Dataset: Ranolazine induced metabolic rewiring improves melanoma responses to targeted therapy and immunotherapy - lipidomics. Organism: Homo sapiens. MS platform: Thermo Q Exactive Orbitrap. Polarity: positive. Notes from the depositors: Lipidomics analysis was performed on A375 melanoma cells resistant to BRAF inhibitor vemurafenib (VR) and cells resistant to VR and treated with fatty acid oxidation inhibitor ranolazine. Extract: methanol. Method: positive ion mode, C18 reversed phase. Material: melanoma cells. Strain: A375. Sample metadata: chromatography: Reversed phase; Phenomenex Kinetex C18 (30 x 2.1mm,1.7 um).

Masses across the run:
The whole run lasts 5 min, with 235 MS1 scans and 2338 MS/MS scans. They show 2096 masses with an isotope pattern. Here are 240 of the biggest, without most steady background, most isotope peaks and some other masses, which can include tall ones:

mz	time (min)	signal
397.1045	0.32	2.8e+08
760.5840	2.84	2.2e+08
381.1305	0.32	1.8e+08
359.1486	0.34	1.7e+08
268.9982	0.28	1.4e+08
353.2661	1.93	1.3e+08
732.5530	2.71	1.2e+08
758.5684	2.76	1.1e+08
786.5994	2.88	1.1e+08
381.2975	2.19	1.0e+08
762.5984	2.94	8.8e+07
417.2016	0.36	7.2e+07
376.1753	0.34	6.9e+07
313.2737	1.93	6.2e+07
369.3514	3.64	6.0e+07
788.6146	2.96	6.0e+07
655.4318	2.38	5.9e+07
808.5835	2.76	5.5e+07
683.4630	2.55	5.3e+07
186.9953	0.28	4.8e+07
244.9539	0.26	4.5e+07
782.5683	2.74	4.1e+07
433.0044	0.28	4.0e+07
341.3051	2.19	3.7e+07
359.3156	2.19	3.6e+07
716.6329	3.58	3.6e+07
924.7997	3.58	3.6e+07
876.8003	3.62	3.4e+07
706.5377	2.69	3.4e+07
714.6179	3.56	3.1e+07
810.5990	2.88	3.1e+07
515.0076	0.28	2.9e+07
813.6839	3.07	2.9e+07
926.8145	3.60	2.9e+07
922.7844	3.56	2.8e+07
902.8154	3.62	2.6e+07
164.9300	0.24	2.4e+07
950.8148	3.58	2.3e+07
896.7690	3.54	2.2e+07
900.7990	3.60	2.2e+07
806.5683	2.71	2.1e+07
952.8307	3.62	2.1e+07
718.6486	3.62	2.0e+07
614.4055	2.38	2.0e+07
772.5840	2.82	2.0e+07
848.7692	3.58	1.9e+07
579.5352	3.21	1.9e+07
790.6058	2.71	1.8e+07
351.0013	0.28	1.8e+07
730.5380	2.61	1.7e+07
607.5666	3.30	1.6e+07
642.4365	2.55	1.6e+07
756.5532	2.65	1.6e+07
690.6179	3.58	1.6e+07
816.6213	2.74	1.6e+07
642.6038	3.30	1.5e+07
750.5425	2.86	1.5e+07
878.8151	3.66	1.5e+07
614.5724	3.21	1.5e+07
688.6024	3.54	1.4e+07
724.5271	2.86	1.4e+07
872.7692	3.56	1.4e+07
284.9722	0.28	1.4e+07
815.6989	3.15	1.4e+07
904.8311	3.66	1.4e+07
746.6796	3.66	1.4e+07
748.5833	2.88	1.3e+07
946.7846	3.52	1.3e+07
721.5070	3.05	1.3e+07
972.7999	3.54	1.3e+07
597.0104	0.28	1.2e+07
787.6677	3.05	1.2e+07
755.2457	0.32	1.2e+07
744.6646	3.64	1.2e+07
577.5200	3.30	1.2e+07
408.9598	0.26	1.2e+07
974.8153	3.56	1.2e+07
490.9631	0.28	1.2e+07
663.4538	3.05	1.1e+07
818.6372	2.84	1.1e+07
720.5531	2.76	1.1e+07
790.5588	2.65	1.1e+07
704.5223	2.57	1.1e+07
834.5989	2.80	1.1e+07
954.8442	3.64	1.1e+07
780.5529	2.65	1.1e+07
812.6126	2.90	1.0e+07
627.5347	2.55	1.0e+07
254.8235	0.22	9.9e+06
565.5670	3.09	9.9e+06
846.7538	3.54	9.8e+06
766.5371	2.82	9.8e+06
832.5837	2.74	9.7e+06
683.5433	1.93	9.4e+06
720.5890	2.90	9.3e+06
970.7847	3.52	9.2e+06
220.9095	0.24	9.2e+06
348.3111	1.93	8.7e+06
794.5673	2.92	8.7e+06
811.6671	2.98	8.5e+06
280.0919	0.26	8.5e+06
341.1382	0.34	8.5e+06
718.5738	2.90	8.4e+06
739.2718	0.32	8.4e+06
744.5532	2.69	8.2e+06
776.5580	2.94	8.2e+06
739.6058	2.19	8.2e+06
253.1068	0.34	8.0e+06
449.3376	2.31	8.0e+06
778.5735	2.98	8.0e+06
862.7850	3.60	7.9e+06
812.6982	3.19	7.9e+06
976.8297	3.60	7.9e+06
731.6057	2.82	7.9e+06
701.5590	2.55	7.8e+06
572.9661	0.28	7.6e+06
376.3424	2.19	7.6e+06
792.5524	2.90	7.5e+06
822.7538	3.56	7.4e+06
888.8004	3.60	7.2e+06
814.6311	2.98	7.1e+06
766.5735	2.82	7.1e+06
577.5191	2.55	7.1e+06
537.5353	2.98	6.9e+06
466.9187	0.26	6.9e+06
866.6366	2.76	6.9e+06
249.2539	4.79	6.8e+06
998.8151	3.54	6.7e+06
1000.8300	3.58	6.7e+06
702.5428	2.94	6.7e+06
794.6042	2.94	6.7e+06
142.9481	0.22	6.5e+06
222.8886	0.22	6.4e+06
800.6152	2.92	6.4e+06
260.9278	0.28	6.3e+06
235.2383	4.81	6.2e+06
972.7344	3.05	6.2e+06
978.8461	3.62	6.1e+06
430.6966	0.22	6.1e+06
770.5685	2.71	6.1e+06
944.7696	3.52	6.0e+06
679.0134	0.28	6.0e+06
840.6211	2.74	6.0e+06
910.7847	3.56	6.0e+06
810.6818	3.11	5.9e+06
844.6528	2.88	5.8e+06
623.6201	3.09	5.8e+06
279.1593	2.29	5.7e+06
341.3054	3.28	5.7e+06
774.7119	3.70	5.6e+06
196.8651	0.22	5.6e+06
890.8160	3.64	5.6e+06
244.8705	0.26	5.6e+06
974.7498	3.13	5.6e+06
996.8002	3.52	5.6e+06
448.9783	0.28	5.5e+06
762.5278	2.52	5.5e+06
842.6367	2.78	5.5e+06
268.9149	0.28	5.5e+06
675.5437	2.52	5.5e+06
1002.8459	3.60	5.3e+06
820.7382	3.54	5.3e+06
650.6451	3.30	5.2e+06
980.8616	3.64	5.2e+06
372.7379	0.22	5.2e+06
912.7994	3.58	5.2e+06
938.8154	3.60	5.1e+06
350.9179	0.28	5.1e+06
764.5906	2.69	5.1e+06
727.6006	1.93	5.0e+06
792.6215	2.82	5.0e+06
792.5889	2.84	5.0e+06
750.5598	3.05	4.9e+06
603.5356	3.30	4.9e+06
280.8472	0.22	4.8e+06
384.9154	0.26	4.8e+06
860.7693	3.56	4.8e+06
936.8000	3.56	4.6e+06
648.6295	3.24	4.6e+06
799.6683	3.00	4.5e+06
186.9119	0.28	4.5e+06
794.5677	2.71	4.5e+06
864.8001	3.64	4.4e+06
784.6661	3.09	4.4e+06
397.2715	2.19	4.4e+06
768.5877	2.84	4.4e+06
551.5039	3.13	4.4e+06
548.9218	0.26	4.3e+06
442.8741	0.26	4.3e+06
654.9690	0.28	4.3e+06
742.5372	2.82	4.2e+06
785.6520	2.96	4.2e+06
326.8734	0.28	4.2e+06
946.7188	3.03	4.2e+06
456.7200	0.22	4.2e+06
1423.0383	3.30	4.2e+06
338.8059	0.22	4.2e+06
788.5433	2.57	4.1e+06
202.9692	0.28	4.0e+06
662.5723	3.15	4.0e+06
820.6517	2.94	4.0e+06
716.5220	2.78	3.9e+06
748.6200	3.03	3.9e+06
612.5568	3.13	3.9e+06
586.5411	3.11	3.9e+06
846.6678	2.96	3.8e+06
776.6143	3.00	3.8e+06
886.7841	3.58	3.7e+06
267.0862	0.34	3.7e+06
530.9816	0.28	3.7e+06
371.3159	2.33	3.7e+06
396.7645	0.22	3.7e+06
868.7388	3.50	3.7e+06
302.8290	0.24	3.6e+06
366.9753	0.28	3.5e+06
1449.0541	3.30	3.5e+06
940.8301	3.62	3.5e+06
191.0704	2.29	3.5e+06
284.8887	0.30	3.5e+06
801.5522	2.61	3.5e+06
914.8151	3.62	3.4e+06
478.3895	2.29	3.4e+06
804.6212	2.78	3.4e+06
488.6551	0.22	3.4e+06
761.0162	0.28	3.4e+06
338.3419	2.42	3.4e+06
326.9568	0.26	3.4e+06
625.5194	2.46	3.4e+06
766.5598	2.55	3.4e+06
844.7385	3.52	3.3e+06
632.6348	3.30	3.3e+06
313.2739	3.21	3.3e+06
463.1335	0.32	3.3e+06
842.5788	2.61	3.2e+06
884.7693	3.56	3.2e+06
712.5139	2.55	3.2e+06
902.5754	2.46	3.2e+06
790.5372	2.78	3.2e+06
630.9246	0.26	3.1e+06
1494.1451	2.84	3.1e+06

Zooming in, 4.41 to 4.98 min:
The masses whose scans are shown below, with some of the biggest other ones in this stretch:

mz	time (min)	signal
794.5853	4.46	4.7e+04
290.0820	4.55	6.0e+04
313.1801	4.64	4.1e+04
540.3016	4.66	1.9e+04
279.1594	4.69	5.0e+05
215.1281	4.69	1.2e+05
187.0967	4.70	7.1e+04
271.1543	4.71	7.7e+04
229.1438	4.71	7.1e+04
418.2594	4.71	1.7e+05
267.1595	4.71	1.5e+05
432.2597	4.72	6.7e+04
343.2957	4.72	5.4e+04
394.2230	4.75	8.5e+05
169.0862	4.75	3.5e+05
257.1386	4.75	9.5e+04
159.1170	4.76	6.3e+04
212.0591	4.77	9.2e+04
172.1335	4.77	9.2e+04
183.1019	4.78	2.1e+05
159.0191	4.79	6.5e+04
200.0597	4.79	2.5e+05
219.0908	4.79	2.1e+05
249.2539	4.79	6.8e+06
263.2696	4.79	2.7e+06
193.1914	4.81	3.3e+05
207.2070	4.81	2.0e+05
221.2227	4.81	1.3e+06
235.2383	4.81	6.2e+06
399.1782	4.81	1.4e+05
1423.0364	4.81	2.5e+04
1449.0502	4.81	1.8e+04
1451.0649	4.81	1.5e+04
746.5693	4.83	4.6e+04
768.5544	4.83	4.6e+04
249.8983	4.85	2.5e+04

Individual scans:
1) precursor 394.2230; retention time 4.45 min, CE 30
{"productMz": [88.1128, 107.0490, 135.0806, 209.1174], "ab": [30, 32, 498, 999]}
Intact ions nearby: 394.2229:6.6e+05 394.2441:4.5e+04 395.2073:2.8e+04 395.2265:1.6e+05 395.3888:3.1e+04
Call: Composition C21H32NO6+; not identified further. A better scan would help confirm this.

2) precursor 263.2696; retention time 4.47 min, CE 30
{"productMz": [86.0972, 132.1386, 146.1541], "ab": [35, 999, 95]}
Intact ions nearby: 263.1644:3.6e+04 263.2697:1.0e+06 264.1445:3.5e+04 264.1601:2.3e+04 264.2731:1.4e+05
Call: The ion at 132.1386 would be the monomer if this is a proton-bound dimer. Low-mass fragments fit 146.1541 C8H20NO+, 132.1386 C7H18NO+.

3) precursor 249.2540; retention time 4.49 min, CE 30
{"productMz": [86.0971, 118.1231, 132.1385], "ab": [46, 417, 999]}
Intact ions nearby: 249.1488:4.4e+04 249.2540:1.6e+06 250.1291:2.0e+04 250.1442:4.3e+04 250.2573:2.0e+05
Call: Low-mass fragments fit 132.1385 C7H18NO+, 118.1231 C6H16NO+.

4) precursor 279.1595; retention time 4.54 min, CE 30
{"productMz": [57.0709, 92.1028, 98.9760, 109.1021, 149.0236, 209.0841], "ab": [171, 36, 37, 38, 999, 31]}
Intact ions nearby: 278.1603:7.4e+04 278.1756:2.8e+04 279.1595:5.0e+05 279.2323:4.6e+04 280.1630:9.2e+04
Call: Ion C16H23O4+, likely [M+H]+ of C16H22O4; structure open. (p = 0.96).
Peaks: m/z 57.0709 C4H9+; m/z 149.0236 C8H5O3+

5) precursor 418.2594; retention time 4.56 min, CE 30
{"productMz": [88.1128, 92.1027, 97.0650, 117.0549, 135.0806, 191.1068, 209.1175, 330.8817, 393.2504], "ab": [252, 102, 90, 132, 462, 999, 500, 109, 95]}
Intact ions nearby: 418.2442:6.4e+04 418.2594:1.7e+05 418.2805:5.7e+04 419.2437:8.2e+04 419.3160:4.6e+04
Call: Composition C24H36NO5+; not identified further. (p = 1.00) The spectrum may be mixed.
Peaks: m/z 97.0650 C6H9O+; m/z 117.0549 C5H9O3+; m/z 135.0806 C9H11O+; m/z 209.1175 C12H17O3+

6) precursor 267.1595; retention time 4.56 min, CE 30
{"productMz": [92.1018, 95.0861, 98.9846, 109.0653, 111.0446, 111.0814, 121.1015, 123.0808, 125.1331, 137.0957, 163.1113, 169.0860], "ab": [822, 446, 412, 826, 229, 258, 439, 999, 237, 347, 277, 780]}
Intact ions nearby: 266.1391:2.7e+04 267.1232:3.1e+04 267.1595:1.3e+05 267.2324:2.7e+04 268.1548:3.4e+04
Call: Composition C15H23O4+; not identified further. (p = 1.00).
Peaks: m/z 95.0861 C7H11+; m/z 109.0653 C7H9O+; m/z 111.0446 C6H7O2+; m/z 111.0814 C7H11O+; m/z 121.1015 C9H13+; m/z 123.0808 C8H11O+; m/z 125.1331 C9H17+; m/z 169.0860 C9H13O3+ loss of C6H10O

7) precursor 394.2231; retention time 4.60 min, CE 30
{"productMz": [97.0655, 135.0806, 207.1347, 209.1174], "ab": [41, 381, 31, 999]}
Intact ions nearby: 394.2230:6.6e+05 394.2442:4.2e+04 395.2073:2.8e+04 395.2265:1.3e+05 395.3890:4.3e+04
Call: Composition C21H32NO6+; not identified further. A better scan would help confirm this.

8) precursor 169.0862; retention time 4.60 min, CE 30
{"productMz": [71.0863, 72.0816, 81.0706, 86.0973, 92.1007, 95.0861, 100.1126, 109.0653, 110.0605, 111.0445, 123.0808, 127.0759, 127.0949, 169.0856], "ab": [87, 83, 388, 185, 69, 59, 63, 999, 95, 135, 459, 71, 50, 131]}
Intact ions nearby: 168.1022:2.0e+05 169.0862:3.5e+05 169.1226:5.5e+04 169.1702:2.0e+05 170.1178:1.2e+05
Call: Neutral losses: CH2O2 to 123.0808, C2H4O2 to 109.0653. Low-mass fragments fit 111.0445 C6H7O2+, 109.0653 C7H9O+, 95.0861 C7H11+, 81.0706 C6H9+, 71.0863 C5H11+. The spectrum may be mixed.

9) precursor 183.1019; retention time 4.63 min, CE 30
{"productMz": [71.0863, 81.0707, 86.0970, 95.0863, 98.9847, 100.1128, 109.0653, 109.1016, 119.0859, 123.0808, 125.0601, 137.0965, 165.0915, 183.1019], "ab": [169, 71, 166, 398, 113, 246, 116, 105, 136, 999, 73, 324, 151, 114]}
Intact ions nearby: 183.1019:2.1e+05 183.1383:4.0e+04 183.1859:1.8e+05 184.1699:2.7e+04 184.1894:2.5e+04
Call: Neutral losses: CH2O2 to 137.0965, C2H4O2 to 123.0808. Low-mass fragments fit 119.0859 C9H11+, 109.1016 C8H13+, 109.0653 C7H9O+, 95.0863 C7H11+, 81.0707 C6H9+, 71.0863 C5H11+. The spectrum may be mixed.

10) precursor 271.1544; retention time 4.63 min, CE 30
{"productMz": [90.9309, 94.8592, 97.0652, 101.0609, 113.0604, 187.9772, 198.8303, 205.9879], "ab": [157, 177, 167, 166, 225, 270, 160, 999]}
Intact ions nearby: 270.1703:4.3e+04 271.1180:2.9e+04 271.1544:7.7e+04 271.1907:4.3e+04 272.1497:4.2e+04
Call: Tentative composition C14H23O5+. Another ion of the same compound would help confirm this. Some main peaks are unassigned, so the spectrum may be mixed. The spectrum may be mixed.

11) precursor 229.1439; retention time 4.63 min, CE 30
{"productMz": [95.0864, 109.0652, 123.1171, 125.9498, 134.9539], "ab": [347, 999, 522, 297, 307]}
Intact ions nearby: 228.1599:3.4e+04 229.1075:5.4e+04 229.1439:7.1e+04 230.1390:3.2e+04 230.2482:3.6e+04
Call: Composition C12H21O4+; not identified further. (p = 0.94).
Peaks: m/z 95.0864 C7H11+; m/z 109.0652 C7H9O+; m/z 123.1171 C9H15+

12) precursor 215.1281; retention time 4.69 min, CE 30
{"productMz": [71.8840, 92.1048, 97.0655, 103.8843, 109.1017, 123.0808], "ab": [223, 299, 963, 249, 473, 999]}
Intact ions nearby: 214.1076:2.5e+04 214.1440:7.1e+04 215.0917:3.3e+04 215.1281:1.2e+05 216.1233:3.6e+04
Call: Ion C11H19O4+, likely [M+H]+ of C11H18O4; structure open. (p = 0.75).
Peaks: m/z 97.0655 C6H9O+; m/z 109.1017 C8H13+; m/z 123.0808 C8H11O+ loss of C3H8O3

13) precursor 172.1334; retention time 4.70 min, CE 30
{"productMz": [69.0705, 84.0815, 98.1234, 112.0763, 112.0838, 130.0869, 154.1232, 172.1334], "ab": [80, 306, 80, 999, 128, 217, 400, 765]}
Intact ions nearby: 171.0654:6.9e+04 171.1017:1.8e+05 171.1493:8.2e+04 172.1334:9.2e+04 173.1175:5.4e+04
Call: Ion C9H18NO2+, likely [M+H]+ of C9H17NO2; structure open. (p = 0.93).
Peaks: m/z 69.0705 C5H9+; m/z 84.0815 C5H10N+ loss of C4H8O2; m/z 112.0763 C6H10NO+ loss of C3H8O; m/z 130.0869 C6H12NO2+ loss of C3H6; m/z 154.1232 C9H16NO+ loss of H2O; m/z 172.1334 C9H18NO2+ precursor

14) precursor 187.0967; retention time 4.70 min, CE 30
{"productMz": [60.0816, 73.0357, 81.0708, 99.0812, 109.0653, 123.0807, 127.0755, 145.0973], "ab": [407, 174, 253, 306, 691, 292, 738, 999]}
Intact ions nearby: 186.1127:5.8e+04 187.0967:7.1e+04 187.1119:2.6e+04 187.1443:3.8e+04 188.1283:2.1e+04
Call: Tentative composition C9H15O4+. (p = 0.57) The spectrum may be mixed.
Peaks: m/z 81.0708 C6H9+; m/z 99.0812 C6H11O+ loss of C3H4O3; m/z 109.0653 C7H9O+ loss of C2H6O3; m/z 123.0807 C8H11O+ loss of CH2O2 + H2O; m/z 127.0755 C7H11O2+ loss of C2H4O2

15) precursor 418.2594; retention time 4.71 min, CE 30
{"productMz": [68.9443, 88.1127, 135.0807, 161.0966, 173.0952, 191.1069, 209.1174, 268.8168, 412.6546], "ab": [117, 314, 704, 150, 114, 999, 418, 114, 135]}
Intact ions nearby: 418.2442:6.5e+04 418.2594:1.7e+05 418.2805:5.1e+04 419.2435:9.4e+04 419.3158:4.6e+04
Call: Composition C24H36NO5+; not identified further. (p = 1.00).
Peaks: m/z 135.0807 C9H11O+; m/z 161.0966 C11H13O+; m/z 191.1069 C12H15O2+

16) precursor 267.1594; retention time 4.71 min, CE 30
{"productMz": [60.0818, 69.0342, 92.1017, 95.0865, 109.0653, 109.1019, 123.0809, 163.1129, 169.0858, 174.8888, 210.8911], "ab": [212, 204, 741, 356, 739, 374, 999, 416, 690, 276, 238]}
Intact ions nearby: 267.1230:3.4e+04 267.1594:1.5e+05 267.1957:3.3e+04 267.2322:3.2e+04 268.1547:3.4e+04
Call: Composition C15H23O4+; not identified further. (p = 1.00).
Peaks: m/z 69.0342 C4H5O+; m/z 95.0865 C7H11+; m/z 109.0653 C7H9O+; m/z 109.1019 C8H13+; m/z 123.0809 C8H11O+; m/z 163.1129 C11H15O+

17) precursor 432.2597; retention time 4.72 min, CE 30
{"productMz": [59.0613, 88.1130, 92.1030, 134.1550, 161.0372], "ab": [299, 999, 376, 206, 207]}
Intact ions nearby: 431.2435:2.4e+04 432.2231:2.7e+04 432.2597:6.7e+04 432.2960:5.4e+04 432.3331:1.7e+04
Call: Low-mass fragments fit 88.1130 C5H14N+, 59.0613 C2H7N2+. The spectrum may be mixed.

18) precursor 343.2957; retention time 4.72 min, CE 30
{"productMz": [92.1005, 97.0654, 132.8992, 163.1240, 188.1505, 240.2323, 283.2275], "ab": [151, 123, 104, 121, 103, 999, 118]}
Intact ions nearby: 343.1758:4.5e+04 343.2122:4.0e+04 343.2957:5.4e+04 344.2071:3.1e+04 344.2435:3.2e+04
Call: Tentative composition C22H40NaO+. Another ion of the same compound would help confirm this. Some main peaks are unassigned, so the spectrum may be mixed. The spectrum may be mixed.

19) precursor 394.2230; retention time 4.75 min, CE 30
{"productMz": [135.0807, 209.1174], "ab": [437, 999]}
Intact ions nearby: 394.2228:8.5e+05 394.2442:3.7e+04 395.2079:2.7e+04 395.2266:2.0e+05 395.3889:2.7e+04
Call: Composition C21H32NO6+; not identified further. A better scan would help confirm this.

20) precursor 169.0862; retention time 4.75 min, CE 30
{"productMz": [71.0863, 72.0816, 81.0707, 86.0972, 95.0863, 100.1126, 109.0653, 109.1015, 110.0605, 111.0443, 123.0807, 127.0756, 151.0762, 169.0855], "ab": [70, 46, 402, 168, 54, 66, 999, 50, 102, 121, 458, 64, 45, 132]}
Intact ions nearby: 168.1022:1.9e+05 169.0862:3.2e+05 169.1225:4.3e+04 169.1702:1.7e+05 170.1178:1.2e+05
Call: Precursor ion composition C9H13O3+; no structure assigned.
Peaks: m/z 71.0863 C5H11+ loss of C4H2O3; m/z 81.0707 C6H9+ loss of C3H4O3; m/z 95.0863 C7H11+ loss of C2H2O3; m/z 109.0653 C7H9O+ loss of C2H4O2; m/z 111.0443 C6H7O2+ loss of C3H6O; m/z 123.0807 C8H11O+ loss of CH2O2; m/z 127.0756 C7H11O2+ loss of C2H2O; m/z 151.0762 C9H11O2+ loss of H2O; m/z 169.0855 C9H13O3+ precursor

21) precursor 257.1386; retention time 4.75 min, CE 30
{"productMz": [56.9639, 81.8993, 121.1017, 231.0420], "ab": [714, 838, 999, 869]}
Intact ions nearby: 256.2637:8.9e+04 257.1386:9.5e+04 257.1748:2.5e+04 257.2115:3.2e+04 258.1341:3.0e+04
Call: Tentative composition C13H21O5+. Another ion of the same compound would help confirm this. Some main peaks are unassigned, so the spectrum may be mixed. The spectrum may be mixed.

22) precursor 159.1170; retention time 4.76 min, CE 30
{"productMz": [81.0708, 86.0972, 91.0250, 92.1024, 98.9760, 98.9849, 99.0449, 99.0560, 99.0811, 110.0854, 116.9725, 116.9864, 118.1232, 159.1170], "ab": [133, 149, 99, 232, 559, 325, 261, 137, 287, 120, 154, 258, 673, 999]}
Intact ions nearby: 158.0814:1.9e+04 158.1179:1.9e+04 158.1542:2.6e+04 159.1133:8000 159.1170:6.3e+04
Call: Low-mass fragments fit 81.0708 C6H9+. The spectrum may be mixed.

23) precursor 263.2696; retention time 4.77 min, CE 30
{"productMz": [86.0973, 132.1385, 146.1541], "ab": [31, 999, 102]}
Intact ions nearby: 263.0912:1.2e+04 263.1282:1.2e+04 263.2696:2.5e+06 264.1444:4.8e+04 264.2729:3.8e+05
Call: Tentative composition C14H35N2O2+. A better scan would help confirm this. (p = 0.81).
Peaks: m/z 132.1385 C7H18NO+; m/z 146.1541 C8H20NO+

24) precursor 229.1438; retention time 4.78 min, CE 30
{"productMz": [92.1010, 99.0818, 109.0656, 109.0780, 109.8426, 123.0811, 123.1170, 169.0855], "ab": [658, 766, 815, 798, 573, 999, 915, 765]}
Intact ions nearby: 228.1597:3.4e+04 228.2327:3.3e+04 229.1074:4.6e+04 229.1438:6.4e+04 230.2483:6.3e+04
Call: Ion C12H21O4+, likely [M+H]+ of C12H20O4; structure open. A better scan would help confirm this. (p = 0.86) The spectrum may be mixed.
Peaks: m/z 99.0818 C6H11O+; m/z 109.0656 C7H9O+; m/z 123.0811 C8H11O+; m/z 123.1170 C9H15+

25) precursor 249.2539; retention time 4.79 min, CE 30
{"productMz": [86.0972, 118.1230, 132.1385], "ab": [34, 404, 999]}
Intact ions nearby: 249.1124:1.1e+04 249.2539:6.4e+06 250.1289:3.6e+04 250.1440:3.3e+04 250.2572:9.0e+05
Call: Low-mass fragments fit 132.1385 C7H18NO+, 118.1230 C6H16NO+.

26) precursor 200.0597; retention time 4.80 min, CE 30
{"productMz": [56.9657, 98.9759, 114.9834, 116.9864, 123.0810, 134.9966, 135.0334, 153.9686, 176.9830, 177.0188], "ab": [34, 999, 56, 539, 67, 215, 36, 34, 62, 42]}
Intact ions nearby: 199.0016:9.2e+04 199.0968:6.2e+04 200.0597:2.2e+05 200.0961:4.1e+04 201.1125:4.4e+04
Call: Reads as calcium adduct ion (CaC7H14NO3+). (p = 0.78)

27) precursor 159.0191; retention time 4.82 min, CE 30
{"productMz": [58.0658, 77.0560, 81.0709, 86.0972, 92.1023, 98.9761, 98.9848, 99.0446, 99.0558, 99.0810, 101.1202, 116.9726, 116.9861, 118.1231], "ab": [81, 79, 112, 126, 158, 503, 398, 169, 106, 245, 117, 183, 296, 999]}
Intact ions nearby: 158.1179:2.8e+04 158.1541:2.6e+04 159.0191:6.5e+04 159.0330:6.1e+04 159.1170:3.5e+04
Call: No confident match or formula. The spectrum may be mixed.

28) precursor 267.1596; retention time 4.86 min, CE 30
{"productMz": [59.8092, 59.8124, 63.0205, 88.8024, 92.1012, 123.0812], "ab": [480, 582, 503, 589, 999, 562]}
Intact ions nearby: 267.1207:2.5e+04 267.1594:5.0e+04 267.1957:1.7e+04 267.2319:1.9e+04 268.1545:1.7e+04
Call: Composition C15H23O4+; not identified further. A better scan would help confirm this. Some main peaks are unassigned, so the spectrum may be mixed. The spectrum may be mixed.

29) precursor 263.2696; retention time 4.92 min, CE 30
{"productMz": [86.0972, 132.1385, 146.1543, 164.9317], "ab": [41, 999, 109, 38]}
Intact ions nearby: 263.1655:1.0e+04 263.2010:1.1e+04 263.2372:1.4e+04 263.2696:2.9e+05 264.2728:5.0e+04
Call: Ion C14H35N2O2+, likely [2M+H]+ of C7H17NO; structure open. Another ion of the same compound would help confirm this. (p = 0.74).
Peaks: m/z 86.0972 C5H12N+; m/z 132.1385 C7H18NO+; m/z 146.1543 C8H20NO+

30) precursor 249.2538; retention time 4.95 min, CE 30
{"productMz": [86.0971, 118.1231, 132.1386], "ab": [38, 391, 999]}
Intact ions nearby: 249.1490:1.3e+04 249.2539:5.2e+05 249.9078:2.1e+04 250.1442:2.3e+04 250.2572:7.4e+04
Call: Low-mass fragments fit 132.1386 C7H18NO+, 118.1231 C6H16NO+.

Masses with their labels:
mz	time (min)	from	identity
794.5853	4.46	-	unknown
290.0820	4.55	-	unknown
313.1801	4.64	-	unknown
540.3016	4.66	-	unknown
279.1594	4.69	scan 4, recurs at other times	probably C16H22O4 [M+H]+ (perhaps background, or a peak's tail)
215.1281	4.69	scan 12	probably C11H18O4 [M+H]+
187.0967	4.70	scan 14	tentatively C9H15O4+ (the spectrum may be mixed)
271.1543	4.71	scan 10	tentatively C14H23O5+ (the spectrum may be mixed)
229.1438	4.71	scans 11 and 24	probably C12H20O4 [M+H]+ (the spectrum may be mixed)
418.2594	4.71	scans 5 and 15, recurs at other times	C24H36NO5+ (the spectrum may be mixed) (perhaps background, or a peak's tail)
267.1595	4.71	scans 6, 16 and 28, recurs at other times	C15H23O4+ (perhaps background, or a peak's tail)
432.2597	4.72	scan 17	unknown
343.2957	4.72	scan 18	tentatively C22H40NaO+ (the spectrum may be mixed)
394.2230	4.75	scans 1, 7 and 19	probably C21H32NO6+
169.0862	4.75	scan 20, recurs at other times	C9H13O3+ (perhaps background, or a peak's tail)
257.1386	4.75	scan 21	tentatively C13H21O5+ (the spectrum may be mixed)
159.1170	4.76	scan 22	unknown
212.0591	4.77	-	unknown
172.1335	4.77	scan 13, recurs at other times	probably C9H17NO2 [M+H]+ (perhaps background, or a peak's tail)
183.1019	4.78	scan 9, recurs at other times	unknown (perhaps background, or a peak's tail)
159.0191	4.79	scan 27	unknown
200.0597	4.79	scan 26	probably a calcium adduct ion
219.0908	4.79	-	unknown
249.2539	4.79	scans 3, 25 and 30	unknown
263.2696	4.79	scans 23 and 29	probably C7H17NO [2M+H]+
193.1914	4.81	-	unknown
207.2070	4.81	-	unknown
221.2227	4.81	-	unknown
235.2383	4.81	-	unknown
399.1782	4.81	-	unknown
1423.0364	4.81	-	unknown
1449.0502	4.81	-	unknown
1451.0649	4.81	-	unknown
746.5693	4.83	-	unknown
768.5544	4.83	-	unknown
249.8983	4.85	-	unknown